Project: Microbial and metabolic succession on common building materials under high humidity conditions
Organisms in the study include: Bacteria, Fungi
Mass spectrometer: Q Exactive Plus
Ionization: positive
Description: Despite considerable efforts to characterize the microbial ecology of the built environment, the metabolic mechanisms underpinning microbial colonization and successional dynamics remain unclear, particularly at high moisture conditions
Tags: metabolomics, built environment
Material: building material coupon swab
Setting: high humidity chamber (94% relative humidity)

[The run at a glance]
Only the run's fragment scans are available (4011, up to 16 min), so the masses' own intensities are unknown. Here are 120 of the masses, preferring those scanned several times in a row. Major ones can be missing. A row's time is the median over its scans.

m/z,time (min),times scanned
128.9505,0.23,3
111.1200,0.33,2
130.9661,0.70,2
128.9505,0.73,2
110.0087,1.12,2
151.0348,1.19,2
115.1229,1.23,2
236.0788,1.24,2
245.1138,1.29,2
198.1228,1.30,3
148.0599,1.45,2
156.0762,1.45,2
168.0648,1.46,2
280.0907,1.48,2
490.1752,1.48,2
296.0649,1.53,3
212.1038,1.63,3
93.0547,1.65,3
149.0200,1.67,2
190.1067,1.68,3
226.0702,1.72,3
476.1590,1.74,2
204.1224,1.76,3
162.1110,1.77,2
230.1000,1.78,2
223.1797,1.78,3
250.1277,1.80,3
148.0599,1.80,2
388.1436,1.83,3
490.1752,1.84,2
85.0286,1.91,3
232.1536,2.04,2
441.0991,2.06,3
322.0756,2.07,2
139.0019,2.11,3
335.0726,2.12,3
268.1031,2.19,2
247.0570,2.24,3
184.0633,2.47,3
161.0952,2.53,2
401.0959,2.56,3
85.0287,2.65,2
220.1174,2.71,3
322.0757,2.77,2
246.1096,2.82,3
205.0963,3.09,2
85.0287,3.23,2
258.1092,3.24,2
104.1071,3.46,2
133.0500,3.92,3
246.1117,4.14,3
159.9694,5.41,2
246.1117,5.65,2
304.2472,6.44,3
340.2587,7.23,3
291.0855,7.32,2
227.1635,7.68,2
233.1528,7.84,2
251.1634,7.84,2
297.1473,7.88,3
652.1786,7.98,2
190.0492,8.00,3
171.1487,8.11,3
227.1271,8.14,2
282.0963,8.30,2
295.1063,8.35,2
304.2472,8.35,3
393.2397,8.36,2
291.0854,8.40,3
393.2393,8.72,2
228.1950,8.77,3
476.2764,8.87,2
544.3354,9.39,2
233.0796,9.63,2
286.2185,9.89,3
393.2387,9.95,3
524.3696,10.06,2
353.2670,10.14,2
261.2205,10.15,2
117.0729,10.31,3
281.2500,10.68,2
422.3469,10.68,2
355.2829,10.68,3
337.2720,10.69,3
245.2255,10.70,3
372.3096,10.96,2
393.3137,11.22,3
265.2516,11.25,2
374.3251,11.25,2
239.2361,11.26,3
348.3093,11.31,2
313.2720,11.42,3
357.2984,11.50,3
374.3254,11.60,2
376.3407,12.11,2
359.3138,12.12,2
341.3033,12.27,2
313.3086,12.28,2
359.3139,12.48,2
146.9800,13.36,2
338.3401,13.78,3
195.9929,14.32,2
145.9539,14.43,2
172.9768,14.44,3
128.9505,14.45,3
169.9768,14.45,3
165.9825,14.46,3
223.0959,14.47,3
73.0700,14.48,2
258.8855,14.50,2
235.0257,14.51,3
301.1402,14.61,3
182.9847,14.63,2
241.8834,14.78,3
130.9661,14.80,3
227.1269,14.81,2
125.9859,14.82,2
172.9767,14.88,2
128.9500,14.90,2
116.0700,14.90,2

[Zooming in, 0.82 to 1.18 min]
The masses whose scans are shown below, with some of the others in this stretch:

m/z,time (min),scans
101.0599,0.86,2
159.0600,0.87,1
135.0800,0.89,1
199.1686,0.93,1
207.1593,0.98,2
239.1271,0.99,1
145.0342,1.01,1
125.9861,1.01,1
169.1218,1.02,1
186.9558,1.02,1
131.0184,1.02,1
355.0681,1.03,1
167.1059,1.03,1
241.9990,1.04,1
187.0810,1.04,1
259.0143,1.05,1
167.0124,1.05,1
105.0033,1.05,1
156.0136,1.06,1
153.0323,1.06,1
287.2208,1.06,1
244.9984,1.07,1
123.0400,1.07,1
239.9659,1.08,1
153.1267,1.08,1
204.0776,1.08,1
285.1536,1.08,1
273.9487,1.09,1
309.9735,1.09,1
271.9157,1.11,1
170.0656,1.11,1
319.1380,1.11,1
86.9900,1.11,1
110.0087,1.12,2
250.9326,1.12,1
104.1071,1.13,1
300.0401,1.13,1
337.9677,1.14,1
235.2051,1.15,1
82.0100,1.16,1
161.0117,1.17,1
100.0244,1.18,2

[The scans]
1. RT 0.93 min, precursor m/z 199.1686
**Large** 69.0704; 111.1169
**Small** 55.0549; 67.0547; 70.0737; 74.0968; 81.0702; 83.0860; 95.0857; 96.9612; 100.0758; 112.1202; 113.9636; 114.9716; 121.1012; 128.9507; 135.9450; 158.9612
Ion C12H23O2+, likely [M+H]+ of C12H22O2; structure open.
Assigned peaks:
- 121.1012: C9H13+
- 111.1169: C8H15+
- 83.0860: C6H11+
- 69.0704: C5H9+
- 67.0547: C5H7+
- 55.0549: C4H7+

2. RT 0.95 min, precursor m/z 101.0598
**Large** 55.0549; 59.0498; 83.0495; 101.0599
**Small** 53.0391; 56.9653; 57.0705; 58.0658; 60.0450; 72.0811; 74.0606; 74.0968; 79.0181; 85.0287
Ion formula C5H9O2+; adduct and structure open. May be an in-source fragment.
Assigned peaks:
- 101.0599: C5H9O2+ precursor
- 85.0287: C4H5O2+
- 83.0495: C5H7O+
- 59.0498: C3H7O+
- 57.0705: C4H9+
- 55.0549: C4H7+

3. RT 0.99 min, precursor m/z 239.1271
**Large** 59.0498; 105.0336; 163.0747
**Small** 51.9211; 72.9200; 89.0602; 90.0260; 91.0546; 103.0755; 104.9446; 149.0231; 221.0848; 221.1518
Ion C13H19O4+, likely [M+H]+ of C13H18O4; structure open.
Assigned peaks:
- 163.0747: C10H11O2+
- 105.0336: C7H5O+
- 103.0755: C5H11O2+
- 91.0546: C7H7+
- 59.0498: C3H7O+
Chance of each structure for C13H18O4 [M+H]+:
- 2-[2-(2-methoxyethoxy)ethoxy]-1-phenylethanone, COCCOCCOCC(=O)c1ccccc1, p=14%
- 1-(2-hydroxypropoxy)propan-2-yl benzoate, CC(O)COCC(C)OC(=O)c1ccccc1, p=9%
- none of these, p=77%

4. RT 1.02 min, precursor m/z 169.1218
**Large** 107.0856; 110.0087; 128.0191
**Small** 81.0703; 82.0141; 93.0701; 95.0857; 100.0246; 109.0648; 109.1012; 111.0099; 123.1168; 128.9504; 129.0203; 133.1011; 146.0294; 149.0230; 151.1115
Ion formula C10H17O2+; adduct and structure open. A better scan would help confirm this. Much of the strong signal is not assigned to this ion.

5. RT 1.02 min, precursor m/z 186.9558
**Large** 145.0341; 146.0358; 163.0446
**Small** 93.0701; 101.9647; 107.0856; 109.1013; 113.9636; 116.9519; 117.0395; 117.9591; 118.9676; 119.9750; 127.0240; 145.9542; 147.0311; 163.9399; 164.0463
Reads as inorganic or metal-containing ion. A better scan would help confirm this.

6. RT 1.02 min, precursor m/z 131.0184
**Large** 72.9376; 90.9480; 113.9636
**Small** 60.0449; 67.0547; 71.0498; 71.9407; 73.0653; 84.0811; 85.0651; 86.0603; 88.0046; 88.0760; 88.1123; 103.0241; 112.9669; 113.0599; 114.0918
Reads as inorganic or metal-containing ion.

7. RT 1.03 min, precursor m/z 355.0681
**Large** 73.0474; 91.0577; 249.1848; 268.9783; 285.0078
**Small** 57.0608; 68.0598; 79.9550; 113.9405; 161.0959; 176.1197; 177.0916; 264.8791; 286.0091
Reads as siloxane background ion.

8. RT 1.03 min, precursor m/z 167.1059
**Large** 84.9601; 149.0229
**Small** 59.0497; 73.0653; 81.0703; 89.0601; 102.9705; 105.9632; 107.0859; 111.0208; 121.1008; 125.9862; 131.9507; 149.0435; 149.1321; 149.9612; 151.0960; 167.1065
Ion C10H15O2+, likely [M+H]+ of C10H14O2; structure open. Much of the strong signal is not assigned to this ion.

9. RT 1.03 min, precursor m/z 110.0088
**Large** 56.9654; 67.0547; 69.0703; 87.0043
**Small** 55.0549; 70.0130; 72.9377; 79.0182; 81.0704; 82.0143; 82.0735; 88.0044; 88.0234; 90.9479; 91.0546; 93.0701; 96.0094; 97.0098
No confident match or formula.

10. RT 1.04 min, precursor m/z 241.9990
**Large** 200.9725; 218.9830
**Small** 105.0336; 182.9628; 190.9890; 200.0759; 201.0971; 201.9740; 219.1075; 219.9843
Reads as inorganic or metal-containing ion.

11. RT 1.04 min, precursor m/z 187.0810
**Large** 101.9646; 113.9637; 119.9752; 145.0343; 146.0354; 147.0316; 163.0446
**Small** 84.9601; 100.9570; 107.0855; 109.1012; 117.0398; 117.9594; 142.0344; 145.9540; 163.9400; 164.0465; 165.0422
Mass differences fit C3H6 to 145.0343.

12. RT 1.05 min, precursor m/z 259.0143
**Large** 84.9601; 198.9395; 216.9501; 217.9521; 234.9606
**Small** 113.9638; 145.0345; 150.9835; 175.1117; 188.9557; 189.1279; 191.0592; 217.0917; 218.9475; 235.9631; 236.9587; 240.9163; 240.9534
Reads as inorganic or metal-containing ion.

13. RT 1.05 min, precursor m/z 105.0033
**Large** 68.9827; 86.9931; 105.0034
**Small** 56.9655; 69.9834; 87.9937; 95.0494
Mass differences fit H2O to 86.9931, 2 H2O to 68.9827.

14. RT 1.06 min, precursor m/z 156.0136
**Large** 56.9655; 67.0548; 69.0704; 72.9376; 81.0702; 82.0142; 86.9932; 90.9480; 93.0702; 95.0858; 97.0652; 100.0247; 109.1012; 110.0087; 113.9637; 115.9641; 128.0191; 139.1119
Reads as inorganic or metal-containing ion. A better scan would help confirm this.

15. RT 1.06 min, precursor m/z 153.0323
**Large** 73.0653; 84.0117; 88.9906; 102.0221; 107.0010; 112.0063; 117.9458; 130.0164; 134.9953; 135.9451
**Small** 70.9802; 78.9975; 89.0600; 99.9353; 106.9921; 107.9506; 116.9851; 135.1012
Mass differences fit C2H6O to 106.9921. Fragments with one fitting formula: 89.0600 C4H9O2+, 73.0653 C4H9O+.

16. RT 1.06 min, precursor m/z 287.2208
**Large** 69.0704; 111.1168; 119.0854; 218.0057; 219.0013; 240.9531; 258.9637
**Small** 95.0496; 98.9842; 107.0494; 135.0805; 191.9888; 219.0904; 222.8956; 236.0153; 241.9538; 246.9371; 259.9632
[M+H]+ of C16H30O4; best candidate, uncertain: 2,2,4-Trimethyl-1,3-pentadienol diisobutyrate, CC(C)C(=O)OCC(C)(C)C(OC(=O)C(C)C)C(C)C. Class: Carboxylic acids and derivatives.
Assigned peaks:
- 135.0805: C9H11O+
- 119.0854: C9H11+
- 111.1168: C8H15+
- 107.0494: C7H7O+
- 95.0496: C6H7O+
- 69.0704: C5H9+
Chance of each structure for C16H30O4 [M+H]+:
- 2,2,4-Trimethyl-1,3-pentadienol diisobutyrate, CC(C)C(=O)OCC(C)(C)C(OC(=O)C(C)C)C(C)C, p=56%
- 2,4,4-trimethylpentane-1,3-diyl bis(2-methylpropanoate), CC(C)C(=O)OCC(C)C(OC(=O)C(C)C)C(C)(C)C, p=5%
- none of these, p=39%

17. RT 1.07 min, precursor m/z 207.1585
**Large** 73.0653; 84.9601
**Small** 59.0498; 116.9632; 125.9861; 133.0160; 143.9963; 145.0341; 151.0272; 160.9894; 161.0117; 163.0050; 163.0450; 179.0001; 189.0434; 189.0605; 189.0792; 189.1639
Ion C10H23O4+, likely [M+H]+ of C10H22O4; structure open. Class: Organooxygen compounds.
Assigned peaks:
- 73.0653: C4H9O+
- 59.0498: C3H7O+
Chance of each structure for C10H22O4 [M+H]+:
- COCC(C)OCC(C)OCC(C)O, p=27%
- 2-[2-(2-methoxypropoxy)propoxy]propan-1-ol, COC(C)COC(C)COC(C)CO, p=11%
- 2-[1-(1-methoxypropan-2-yloxy)propan-2-yloxy]propan-1-ol, COCC(C)OCC(C)OC(C)CO, p=4%
- 1-[1-(2-methoxypropoxy)propan-2-yloxy]propan-2-ol, COC(C)COCC(C)OCC(C)O, p=4%
- none of these, p=54%

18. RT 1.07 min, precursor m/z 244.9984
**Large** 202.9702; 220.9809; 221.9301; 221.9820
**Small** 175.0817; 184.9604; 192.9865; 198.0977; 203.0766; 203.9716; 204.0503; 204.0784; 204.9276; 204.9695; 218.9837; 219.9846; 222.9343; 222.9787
Reads as inorganic or metal-containing ion.

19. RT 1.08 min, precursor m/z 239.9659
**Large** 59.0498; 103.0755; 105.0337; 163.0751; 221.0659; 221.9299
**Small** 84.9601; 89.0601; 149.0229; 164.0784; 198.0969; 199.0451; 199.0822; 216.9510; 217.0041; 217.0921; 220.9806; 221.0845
Reads as inorganic or metal-containing ion. A better scan would help confirm this.

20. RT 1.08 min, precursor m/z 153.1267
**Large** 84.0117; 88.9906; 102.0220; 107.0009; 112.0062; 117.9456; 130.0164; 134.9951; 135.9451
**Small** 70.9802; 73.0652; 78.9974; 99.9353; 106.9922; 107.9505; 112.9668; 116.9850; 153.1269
Tentative composition C10H17O+. A better scan would help confirm this. Much of the strong signal is not assigned to this ion.

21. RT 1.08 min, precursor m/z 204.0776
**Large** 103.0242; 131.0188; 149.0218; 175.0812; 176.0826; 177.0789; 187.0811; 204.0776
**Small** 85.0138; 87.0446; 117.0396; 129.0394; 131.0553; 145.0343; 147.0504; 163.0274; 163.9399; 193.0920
Mass differences fit CO to 176.0826. Fragments with one fitting formula: 87.0446 C4H7O2+.

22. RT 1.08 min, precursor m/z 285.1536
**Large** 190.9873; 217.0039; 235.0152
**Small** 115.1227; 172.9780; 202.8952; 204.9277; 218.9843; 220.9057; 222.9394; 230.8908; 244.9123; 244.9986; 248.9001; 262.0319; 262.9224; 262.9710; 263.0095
Reads as inorganic or metal-containing ion. A better scan would help confirm this.

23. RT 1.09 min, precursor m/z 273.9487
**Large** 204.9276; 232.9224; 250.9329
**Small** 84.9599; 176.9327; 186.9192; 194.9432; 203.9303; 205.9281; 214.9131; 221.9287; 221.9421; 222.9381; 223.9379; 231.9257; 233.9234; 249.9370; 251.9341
Reads as inorganic or metal-containing ion.

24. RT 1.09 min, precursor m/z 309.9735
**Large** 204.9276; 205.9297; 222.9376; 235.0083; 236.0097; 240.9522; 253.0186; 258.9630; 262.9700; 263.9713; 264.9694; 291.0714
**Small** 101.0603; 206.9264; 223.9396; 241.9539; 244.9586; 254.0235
Reads as inorganic or metal-containing ion.

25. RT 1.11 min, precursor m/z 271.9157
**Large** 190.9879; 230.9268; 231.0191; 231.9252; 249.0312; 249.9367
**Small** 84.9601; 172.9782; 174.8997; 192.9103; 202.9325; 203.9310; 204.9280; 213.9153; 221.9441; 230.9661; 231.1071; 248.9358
Reads as inorganic or metal-containing ion.

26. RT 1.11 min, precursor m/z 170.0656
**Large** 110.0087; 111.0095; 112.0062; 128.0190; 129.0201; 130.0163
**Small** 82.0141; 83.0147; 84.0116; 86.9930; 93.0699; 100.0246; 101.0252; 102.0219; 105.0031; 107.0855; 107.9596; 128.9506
Mass differences fit C3H6 to 128.0190.

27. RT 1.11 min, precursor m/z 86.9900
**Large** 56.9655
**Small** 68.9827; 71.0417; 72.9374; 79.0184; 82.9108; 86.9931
Reads as inorganic or metal-containing ion.

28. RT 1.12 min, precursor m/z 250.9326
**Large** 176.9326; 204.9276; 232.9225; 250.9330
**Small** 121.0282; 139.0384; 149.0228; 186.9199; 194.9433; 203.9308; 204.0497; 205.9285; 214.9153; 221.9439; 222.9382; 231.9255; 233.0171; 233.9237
Reads as inorganic or metal-containing ion. A better scan would help confirm this.

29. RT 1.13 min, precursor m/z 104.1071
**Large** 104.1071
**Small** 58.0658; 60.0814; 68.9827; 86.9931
Ion formula C5H14NO+; adduct and structure open.

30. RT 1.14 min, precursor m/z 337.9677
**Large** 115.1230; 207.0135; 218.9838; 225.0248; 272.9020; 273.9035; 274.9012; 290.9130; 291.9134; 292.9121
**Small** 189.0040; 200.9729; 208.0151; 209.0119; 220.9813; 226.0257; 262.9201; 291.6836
Reads as inorganic or metal-containing ion.

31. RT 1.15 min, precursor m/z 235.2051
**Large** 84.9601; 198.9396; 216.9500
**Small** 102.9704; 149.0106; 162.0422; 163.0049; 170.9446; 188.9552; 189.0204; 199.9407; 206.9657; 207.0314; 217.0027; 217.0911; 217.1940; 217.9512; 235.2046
Tentative composition C16H27O+. A better scan would help confirm this. Much of the strong signal is not assigned to this ion.

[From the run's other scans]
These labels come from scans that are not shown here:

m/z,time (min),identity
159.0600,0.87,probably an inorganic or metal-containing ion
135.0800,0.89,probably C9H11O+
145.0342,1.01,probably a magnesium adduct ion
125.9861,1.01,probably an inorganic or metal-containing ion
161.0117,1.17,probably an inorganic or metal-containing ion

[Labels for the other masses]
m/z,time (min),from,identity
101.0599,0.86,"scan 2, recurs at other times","C5H9O2+ (perhaps background, or a peak's tail)"
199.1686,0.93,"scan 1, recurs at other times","probably C12H22O2 [M+H]+ (perhaps background, or a peak's tail)"
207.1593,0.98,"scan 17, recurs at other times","probably C10H22O4 [M+H]+ (perhaps background, or a peak's tail)"
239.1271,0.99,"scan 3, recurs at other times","probably C13H18O4 [M+H]+ (perhaps background, or a peak's tail)"
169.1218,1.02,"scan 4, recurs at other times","probably C10H17O2+ (the spectrum may be mixed) (perhaps background, or a peak's tail)"
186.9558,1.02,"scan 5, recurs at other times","probably an inorganic or metal-containing ion (perhaps background, or a peak's tail)"
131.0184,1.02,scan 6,probably an inorganic or metal-containing ion
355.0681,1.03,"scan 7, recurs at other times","probably a siloxane background ion (perhaps background, or a peak's tail)"
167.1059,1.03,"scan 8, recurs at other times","probably C10H14O2 [M+H]+ (the spectrum may be mixed) (perhaps background, or a peak's tail)"
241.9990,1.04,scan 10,probably an inorganic or metal-containing ion
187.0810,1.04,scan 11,no label
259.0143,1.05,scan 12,probably an inorganic or metal-containing ion
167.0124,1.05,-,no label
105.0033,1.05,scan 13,no label
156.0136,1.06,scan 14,probably an inorganic or metal-containing ion
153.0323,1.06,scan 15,no label
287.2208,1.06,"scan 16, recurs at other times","tentatively 2,2,4-Trimethyl-1,3-pentadienol diisobutyrate, C16H30O4 [M+H]+, usually a lab contaminant (perhaps background, or a peak's tail)"
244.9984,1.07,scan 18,probably an inorganic or metal-containing ion
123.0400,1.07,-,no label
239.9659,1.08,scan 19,probably an inorganic or metal-containing ion
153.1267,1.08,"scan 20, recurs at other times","tentatively C10H17O+ (the spectrum may be mixed) (perhaps background, or a peak's tail)"
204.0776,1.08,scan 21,no label
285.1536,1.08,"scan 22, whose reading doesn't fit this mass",no label
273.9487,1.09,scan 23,probably an inorganic or metal-containing ion
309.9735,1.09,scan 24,probably an inorganic or metal-containing ion
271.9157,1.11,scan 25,probably an inorganic or metal-containing ion
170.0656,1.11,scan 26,no label
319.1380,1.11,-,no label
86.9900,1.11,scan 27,probably an inorganic or metal-containing ion
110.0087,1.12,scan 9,no label
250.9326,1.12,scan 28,probably an inorganic or metal-containing ion
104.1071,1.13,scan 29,probably C5H14NO+
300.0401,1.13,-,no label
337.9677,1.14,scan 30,probably an inorganic or metal-containing ion
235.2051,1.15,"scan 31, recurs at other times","tentatively C16H27O+ (the spectrum may be mixed) (perhaps background, or a peak's tail)"
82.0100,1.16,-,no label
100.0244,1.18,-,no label